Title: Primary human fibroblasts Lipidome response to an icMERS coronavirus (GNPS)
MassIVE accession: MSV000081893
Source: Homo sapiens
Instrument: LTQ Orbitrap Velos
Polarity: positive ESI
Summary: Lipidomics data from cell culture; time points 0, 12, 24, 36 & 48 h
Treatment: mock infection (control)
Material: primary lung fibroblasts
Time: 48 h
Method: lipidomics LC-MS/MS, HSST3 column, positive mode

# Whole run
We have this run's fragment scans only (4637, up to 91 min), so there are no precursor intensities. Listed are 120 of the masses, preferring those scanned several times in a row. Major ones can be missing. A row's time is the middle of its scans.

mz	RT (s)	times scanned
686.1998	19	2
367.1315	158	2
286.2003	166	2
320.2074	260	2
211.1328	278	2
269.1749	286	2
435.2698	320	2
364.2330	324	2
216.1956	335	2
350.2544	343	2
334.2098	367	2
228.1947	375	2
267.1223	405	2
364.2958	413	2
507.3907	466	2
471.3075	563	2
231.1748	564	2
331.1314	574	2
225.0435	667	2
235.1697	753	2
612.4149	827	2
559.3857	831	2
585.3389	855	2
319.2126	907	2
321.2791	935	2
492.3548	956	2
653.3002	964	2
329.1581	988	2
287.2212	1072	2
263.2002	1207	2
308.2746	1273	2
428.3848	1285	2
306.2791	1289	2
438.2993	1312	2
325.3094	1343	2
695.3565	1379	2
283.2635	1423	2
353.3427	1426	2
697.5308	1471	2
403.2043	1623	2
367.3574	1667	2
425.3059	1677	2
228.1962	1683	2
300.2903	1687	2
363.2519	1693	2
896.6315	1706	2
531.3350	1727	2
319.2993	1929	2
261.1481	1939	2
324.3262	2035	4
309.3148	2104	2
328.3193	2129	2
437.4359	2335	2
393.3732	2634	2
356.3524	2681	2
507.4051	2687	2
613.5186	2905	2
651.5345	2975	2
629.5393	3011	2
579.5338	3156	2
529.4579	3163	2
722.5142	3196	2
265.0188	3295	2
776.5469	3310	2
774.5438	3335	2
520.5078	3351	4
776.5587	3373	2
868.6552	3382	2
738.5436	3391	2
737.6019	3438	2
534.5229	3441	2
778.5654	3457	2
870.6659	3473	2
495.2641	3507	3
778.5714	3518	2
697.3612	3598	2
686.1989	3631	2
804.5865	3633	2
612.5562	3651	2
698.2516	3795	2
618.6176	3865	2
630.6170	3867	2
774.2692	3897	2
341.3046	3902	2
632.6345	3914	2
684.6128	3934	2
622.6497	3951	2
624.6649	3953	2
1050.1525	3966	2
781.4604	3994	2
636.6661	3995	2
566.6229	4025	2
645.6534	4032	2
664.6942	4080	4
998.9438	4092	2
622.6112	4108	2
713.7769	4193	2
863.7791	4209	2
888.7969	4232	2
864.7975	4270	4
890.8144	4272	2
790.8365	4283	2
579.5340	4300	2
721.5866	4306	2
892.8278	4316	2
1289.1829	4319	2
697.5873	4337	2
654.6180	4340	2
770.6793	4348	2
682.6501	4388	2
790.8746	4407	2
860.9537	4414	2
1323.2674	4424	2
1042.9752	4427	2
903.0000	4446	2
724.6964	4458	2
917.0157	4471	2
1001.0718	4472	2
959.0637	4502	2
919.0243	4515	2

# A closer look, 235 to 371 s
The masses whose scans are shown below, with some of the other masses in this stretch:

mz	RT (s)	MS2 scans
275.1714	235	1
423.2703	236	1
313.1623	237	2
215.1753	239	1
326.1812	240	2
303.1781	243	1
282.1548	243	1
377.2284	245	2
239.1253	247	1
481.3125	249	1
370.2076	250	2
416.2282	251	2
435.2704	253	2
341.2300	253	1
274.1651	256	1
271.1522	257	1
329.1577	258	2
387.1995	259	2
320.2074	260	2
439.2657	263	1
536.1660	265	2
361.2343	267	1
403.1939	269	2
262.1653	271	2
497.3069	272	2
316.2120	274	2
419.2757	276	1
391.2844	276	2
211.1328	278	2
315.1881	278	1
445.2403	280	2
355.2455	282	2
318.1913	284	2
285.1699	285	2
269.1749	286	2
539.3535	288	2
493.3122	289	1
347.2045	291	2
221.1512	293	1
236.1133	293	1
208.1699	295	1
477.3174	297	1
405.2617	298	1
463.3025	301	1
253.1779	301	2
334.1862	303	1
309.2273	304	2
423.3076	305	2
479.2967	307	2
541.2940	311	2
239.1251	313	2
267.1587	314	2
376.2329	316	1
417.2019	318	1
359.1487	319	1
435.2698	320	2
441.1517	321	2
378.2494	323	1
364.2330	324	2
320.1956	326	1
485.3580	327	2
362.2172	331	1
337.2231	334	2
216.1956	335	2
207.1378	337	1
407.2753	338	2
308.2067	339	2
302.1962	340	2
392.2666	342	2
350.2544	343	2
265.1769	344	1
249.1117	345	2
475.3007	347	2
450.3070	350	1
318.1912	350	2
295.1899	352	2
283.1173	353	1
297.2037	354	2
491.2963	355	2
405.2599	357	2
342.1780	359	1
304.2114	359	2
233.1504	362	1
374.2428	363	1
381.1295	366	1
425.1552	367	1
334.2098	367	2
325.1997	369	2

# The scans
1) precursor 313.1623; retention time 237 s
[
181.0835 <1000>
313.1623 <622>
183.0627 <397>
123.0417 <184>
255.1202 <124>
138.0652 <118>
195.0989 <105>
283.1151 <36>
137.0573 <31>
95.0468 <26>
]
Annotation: Likely formula C14H26O6 ([M+Na]+, ion C14H26NaO6+). (p = 0.89)

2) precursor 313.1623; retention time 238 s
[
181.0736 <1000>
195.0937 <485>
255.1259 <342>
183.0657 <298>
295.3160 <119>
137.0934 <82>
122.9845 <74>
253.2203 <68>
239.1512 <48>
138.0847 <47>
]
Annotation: Tentative composition C14H26NaO6+. This scan alone may not settle the call. Much of the strong signal is not assigned to this ion.

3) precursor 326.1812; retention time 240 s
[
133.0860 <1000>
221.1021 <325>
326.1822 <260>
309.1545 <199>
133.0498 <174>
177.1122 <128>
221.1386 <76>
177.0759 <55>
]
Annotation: Tentatively 1,3,6,9,12,15,18-heptaoxacycloicosan-2-one, O=C1OCCOCCOCCOCCOCCOCCO1 (C13H24O8, [M+NH4]+). (p = 0.70).
Chance of each structure for C13H24O8 [M+NH4]+: 1,3,6,9,12,15,18-heptaoxacycloicosan-2-one, O=C1OCCOCCOCCOCCOCCOCCO1: 0.70 | 1,4,7,10,13,16-hexaoxacyclooctadecane-2-carboxylic acid, O=C(O)C1COCCOCCOCCOCCOCCO1: 0.05 | not listed: 0.25

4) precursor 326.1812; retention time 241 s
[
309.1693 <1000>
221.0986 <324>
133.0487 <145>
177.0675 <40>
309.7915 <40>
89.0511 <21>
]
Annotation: The ion is C13H28NO8+. This scan alone may not settle the call. Much of the strong signal is not assigned to this ion.

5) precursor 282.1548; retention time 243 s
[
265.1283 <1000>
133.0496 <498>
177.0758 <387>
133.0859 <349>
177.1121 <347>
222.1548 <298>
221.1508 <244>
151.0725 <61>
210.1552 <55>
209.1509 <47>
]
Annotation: Tentatively 1,3,6,9,12,15-hexaoxacycloheptadecan-2-one, O=C1OCCOCCOCCOCCOCCO1 (C11H20O7, [M+NH4]+). (p = 0.67).
Chance of each structure for C11H20O7 [M+NH4]+: 1,3,6,9,12,15-hexaoxacycloheptadecan-2-one, O=C1OCCOCCOCCOCCOCCO1: 0.67 | 1,3,6,9,12,15-hexaoxacycloheptadecan-4-one, O=C1COCCOCCOCCOCCOCO1: 0.03 | not listed: 0.30

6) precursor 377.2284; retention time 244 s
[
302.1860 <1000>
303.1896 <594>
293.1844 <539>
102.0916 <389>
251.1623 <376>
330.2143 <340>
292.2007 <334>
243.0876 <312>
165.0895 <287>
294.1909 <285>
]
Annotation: Candidate ion formulas, none certain: C17H33N2O7+ 0.10.

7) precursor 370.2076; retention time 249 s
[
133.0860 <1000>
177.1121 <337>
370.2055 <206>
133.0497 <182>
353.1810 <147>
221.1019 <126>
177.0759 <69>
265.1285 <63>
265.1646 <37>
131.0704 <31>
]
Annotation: Candidate ion formulas, none certain: C15H32NO9+ 0.59. Top candidate: [M+NH4]+ of C15H28O9. Mass differences fit NH3 to 353.1810.

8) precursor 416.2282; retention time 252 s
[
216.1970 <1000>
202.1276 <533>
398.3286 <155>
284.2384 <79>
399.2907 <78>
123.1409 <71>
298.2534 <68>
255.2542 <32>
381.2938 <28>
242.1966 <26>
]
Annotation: Likely formula C20H33NO8 ([M+H]+, ion C20H34NO8+). This scan alone may not settle the call. (p = 0.92).
Chance of each structure for C20H33NO8 [M+H]+: COC(=O)CCC(=O)OCCN1C(C)(C)CC(OC(=O)CCC(=O)O)CC1(C)C (in silico): 0.16 | not listed: 0.84

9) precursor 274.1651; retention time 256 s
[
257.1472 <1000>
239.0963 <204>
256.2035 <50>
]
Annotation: The ion is C13H24NO5+. This scan alone may not settle the call. Much of the strong signal is not assigned to this ion.

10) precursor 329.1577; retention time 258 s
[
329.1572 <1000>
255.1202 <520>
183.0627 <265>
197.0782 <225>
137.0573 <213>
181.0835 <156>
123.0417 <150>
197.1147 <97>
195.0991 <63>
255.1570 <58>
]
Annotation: Candidate ion formulas, none certain: C14H26NaO7+ 0.11. Mass differences fit C2H2O3 to 255.1570, C5H8O4 to 197.1147.

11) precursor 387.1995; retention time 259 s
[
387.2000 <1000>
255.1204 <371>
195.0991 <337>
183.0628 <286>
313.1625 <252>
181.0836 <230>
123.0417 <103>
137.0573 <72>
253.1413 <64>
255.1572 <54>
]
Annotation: Likely formula C17H32O8 ([M+Na]+, ion C17H32NaO8+). (p = 0.86)

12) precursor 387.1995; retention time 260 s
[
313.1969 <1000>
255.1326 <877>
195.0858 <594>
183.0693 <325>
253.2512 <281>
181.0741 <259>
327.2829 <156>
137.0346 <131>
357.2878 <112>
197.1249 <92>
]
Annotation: Likely formula C17H32O8 ([M+Na]+, ion C17H32NaO8+). This scan alone may not settle the call. (p = 0.80)

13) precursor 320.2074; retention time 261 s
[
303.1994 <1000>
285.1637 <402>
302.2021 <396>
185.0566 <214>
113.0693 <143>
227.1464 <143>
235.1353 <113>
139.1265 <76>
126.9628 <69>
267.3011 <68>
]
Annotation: The ion is C15H30NO6+. This scan alone may not settle the call. Much of the strong signal is not assigned to this ion.

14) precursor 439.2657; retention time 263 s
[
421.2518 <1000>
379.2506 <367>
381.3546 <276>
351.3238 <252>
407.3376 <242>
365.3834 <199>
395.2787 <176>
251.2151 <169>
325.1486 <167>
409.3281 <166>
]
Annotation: Mass differences fit CO2 to 395.2787.

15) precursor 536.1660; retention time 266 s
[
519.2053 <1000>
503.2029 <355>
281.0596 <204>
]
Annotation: Reads as siloxane background ion. This scan alone may not settle the call. (p = 0.93)

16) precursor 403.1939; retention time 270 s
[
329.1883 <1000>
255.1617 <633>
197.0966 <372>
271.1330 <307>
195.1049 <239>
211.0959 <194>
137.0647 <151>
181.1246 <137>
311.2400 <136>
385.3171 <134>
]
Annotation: Tentative composition C17H32NaO9+. This scan alone may not settle the call. Much of the strong signal is not assigned to this ion.

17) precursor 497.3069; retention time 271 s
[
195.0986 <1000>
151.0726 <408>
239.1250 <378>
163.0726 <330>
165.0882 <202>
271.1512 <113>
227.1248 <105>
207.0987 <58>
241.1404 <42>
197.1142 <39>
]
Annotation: Candidate ion formulas, none certain: C25H46NaO8+ 0.27.

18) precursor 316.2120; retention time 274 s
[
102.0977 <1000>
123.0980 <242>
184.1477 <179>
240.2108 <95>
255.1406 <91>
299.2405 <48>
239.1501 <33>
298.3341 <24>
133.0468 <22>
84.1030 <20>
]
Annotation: The ion is C16H30NO5+. This scan alone may not settle the call. Much of the strong signal is not assigned to this ion.

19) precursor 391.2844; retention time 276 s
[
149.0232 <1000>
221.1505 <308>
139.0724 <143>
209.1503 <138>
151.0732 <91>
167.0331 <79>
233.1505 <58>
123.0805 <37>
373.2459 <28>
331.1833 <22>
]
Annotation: Likely formula C24H38O4 ([M+H]+, ion C24H39O4+). (p = 0.70).
Chance of each structure for C24H38O4 [M+H]+: 2-(8-butyldodecoxycarbonyl)benzoic acid, CCCCC(CCCC)CCCCCCCOC(=O)c1ccccc1C(=O)O: 0.06 | Dioctyl Phthalate, CCCCCCCCOC(=O)c1ccccc1C(=O)OCCCCCCCC: 0.04 | not listed: 0.90

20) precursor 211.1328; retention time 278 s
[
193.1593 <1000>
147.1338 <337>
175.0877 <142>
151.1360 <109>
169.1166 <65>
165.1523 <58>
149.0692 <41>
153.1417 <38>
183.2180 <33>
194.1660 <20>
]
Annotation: The ion is C12H19O3+. This scan alone may not settle the call. Much of the strong signal is not assigned to this ion.

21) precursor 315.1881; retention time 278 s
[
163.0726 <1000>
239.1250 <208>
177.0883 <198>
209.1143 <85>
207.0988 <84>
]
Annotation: Candidate ion formulas, none certain: C15H27N2O5+ 0.09.

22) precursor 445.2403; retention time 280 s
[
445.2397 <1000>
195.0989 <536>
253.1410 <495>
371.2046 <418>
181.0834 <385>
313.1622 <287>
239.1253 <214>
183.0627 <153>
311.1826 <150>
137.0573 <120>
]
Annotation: Tentative composition C20H38NaO9+. (p = 0.69)

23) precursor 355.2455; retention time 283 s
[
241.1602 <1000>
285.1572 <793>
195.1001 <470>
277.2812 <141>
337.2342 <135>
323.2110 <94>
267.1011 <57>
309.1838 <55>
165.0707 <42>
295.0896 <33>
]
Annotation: Mass differences fit H2O to 337.2342.

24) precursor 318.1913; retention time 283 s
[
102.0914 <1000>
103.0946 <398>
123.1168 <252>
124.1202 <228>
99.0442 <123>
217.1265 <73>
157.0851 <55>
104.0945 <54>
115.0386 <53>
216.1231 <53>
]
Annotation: Tentative composition C15H28NO6+. This spectrum alone may not be enough to confirm it. (p = 0.61)

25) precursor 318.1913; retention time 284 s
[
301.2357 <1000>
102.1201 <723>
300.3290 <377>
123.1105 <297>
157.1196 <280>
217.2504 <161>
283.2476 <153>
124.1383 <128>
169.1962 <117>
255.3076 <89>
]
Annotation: Unknown.

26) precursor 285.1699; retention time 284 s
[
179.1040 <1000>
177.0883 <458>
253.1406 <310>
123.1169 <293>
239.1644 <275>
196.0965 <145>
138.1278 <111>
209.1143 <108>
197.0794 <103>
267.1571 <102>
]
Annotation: Mass differences fit CH2O2 to 239.1644, C6H10O5 to 123.1169.

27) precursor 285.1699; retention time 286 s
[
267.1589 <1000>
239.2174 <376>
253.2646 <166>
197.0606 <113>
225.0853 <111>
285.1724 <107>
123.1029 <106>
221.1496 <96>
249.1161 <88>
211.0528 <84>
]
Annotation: Likely Dihydroartemisinin, CC1CCC2C(C)C(O)OC3OC4(C)CCC1C32OO4 or a close isomer (C15H24O5, [M+H]+). This scan alone may not settle the call. (p = 0.76).
Chance of each structure for C15H24O5 [M+H]+: Dihydroartemisinin, CC1CCC2C(C)C(O)OC3OC4(C)CCC1C32OO4: 0.42 | CC1CCC2C(CO)COC3OC4(C)CCC1C32OO4: 0.11 | CC1CCC2C(C)C(O)OC3OCC4(C)CC1C32OO4: 0.07 | not listed: 0.40

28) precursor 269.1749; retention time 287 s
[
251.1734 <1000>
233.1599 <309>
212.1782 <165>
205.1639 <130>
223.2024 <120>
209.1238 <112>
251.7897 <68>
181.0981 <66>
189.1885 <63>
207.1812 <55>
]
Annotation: The ion is C15H25O4+. This scan alone may not settle the call. Much of the strong signal is not assigned to this ion.

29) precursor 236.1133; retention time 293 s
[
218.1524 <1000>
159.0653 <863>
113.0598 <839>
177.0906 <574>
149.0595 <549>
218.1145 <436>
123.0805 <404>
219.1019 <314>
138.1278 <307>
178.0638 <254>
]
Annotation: Tentative composition C9H18NO6+. This scan alone may not settle the call.

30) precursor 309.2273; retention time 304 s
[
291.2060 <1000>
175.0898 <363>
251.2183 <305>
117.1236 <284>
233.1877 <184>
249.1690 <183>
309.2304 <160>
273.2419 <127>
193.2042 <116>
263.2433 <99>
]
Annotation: Tentative composition C15H33O6+. This scan alone may not settle the call. Much of the strong signal is not assigned to this ion.

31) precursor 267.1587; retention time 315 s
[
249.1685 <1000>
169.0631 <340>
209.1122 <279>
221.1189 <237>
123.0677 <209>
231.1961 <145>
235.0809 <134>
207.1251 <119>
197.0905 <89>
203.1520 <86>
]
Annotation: The ion is C15H23O4+. This scan alone may not settle the call. Much of the strong signal is not assigned to this ion.

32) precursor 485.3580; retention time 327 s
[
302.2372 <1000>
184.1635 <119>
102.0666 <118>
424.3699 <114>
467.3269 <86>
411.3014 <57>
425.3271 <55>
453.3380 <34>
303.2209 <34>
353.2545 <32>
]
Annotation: The ion is C26H49N2O6+. This scan alone may not settle the call. Much of the strong signal is not assigned to this ion.

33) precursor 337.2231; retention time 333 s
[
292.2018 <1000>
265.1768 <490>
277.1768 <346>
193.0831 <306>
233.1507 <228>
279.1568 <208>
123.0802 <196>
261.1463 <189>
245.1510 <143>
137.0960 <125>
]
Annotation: Candidate ion formulas, none certain: C17H29N4O3+ 0.88. Top candidate: [M+H]+ of C17H28N4O3. Mass differences fit CH3NO to 292.2018.

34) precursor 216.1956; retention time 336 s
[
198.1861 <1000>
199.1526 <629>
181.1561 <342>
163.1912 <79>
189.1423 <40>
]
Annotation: Tentative composition C12H26NO2+. (p = 0.88)

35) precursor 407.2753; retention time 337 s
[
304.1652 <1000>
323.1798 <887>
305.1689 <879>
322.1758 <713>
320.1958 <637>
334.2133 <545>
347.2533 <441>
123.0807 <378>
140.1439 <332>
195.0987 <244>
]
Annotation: Mass differences fit C2H4O2 to 347.2533. By mass alone: 140.1439 C9H18N+.

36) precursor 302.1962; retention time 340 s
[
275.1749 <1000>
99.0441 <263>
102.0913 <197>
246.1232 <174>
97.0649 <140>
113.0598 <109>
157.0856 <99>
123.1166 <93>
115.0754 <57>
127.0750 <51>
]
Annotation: Candidate ion formulas, none certain: C15H28NO5+ 0.50. Top candidate: [M+H]+ of C15H27NO5.

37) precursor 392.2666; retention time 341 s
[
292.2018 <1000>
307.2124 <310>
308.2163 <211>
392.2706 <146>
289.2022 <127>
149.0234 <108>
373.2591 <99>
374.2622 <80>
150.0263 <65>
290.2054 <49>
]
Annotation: Candidate ion formulas, none certain: C19H38NO7+ 0.18.

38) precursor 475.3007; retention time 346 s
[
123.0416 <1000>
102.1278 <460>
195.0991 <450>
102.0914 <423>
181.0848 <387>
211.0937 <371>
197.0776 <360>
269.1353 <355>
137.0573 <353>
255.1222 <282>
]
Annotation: By mass alone: 102.1278 C6H16N+.

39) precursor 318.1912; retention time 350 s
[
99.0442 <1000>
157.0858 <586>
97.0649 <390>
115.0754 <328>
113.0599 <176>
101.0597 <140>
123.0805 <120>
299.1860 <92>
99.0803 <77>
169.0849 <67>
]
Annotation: Candidate ion formulas, none certain: C15H28NO6+ 0.80.

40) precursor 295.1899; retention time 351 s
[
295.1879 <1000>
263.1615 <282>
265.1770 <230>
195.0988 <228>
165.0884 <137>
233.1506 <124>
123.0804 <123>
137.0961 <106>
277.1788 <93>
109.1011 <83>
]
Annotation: Likely formula C17H26O4 ([M+H]+, ion C17H27O4+). (p = 0.74)

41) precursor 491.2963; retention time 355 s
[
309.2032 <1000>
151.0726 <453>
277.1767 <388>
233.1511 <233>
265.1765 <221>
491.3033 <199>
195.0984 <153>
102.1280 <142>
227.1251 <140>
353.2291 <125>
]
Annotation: Candidate ion formulas, none certain: C23H43N2O9+ 0.10. By mass alone: 102.1280 C6H16N+.

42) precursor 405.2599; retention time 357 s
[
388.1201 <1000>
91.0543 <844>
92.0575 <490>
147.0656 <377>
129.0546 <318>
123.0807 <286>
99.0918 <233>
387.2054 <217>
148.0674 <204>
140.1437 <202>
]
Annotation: By mass alone: 140.1437 C9H18N+, 99.0918 C5H11N2+.

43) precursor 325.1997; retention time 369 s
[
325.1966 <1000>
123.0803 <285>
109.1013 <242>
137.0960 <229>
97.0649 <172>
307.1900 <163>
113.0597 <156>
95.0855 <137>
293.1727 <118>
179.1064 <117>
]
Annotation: The ion is C18H29O5+. (p = 0.96).
Chance of each structure for C18H28O5 [M+H]+: Hymeglusin, CC(=CC(=O)O)C=C(C)CC(C)CCCCC1OC(=O)C1CO: 0.15 | not listed: 0.85

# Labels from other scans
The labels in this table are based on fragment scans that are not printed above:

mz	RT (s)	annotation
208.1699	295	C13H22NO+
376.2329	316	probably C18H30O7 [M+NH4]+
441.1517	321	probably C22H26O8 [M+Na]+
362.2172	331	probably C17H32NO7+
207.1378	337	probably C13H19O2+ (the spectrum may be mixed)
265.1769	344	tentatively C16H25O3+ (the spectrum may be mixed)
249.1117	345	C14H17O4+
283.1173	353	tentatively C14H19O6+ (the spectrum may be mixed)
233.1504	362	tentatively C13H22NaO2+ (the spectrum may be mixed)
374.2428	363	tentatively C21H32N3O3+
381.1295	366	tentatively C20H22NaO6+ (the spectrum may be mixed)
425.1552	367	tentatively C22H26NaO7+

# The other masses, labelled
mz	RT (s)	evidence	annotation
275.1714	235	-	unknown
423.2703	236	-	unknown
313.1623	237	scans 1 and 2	probably C14H26O6 [M+Na]+
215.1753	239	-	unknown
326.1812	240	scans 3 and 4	tentatively 1,3,6,9,12,15,18-heptaoxacycloicosan-2-one, C13H24O8 [M+NH4]+, usually a lab contaminant
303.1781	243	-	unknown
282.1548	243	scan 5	tentatively 1,3,6,9,12,15-hexaoxacycloheptadecan-2-one, C11H20O7 [M+NH4]+, usually a lab contaminant
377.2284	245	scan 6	unknown
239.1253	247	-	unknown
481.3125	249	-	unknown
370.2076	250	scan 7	unknown
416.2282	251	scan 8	probably C20H33NO8 [M+H]+
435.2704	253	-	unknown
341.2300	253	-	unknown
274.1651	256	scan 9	probably C13H24NO5+ (the spectrum may be mixed)
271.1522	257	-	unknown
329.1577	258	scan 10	unknown
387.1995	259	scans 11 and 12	probably C17H32O8 [M+Na]+
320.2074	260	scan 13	probably C15H30NO6+ (the spectrum may be mixed)
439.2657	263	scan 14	unknown
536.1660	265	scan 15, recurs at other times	probably a siloxane background ion (perhaps background, or a peak's tail)
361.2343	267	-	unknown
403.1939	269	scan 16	tentatively C17H32NaO9+ (the spectrum may be mixed)
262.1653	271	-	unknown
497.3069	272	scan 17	unknown
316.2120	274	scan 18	probably C16H30NO5+ (the spectrum may be mixed)
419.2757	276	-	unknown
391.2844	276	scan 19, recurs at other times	probably C24H38O4 [M+H]+ (perhaps background, or a peak's tail)
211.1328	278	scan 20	probably C12H19O3+ (the spectrum may be mixed)
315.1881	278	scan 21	unknown
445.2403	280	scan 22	tentatively C20H38NaO9+
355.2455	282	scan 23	unknown
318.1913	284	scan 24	tentatively C15H28NO6+
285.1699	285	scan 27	likely Dihydroartemisinin or an isomer, C15H24O5 [M+H]+
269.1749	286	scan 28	probably C15H25O4+ (the spectrum may be mixed)
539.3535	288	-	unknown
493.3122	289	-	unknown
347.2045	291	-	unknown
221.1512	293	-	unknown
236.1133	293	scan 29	tentatively C9H18NO6+
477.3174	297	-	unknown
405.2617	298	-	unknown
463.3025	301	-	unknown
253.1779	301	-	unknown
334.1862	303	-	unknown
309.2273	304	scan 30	tentatively C15H33O6+ (the spectrum may be mixed)
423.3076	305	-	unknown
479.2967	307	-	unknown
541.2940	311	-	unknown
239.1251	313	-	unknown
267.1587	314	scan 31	probably C15H23O4+ (the spectrum may be mixed)
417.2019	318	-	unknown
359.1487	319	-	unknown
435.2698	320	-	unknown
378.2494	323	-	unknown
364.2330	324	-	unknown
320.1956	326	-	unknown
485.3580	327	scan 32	probably C26H49N2O6+ (the spectrum may be mixed)
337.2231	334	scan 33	unknown
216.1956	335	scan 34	tentatively C12H26NO2+
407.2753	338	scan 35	unknown
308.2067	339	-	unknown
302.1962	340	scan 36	unknown
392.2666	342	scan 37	unknown
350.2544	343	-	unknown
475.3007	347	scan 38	unknown
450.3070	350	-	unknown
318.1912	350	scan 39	unknown
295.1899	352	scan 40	probably C17H26O4 [M+H]+
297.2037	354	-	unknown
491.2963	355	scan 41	unknown
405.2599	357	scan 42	unknown
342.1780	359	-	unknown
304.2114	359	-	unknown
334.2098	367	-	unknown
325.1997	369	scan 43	C18H29O5+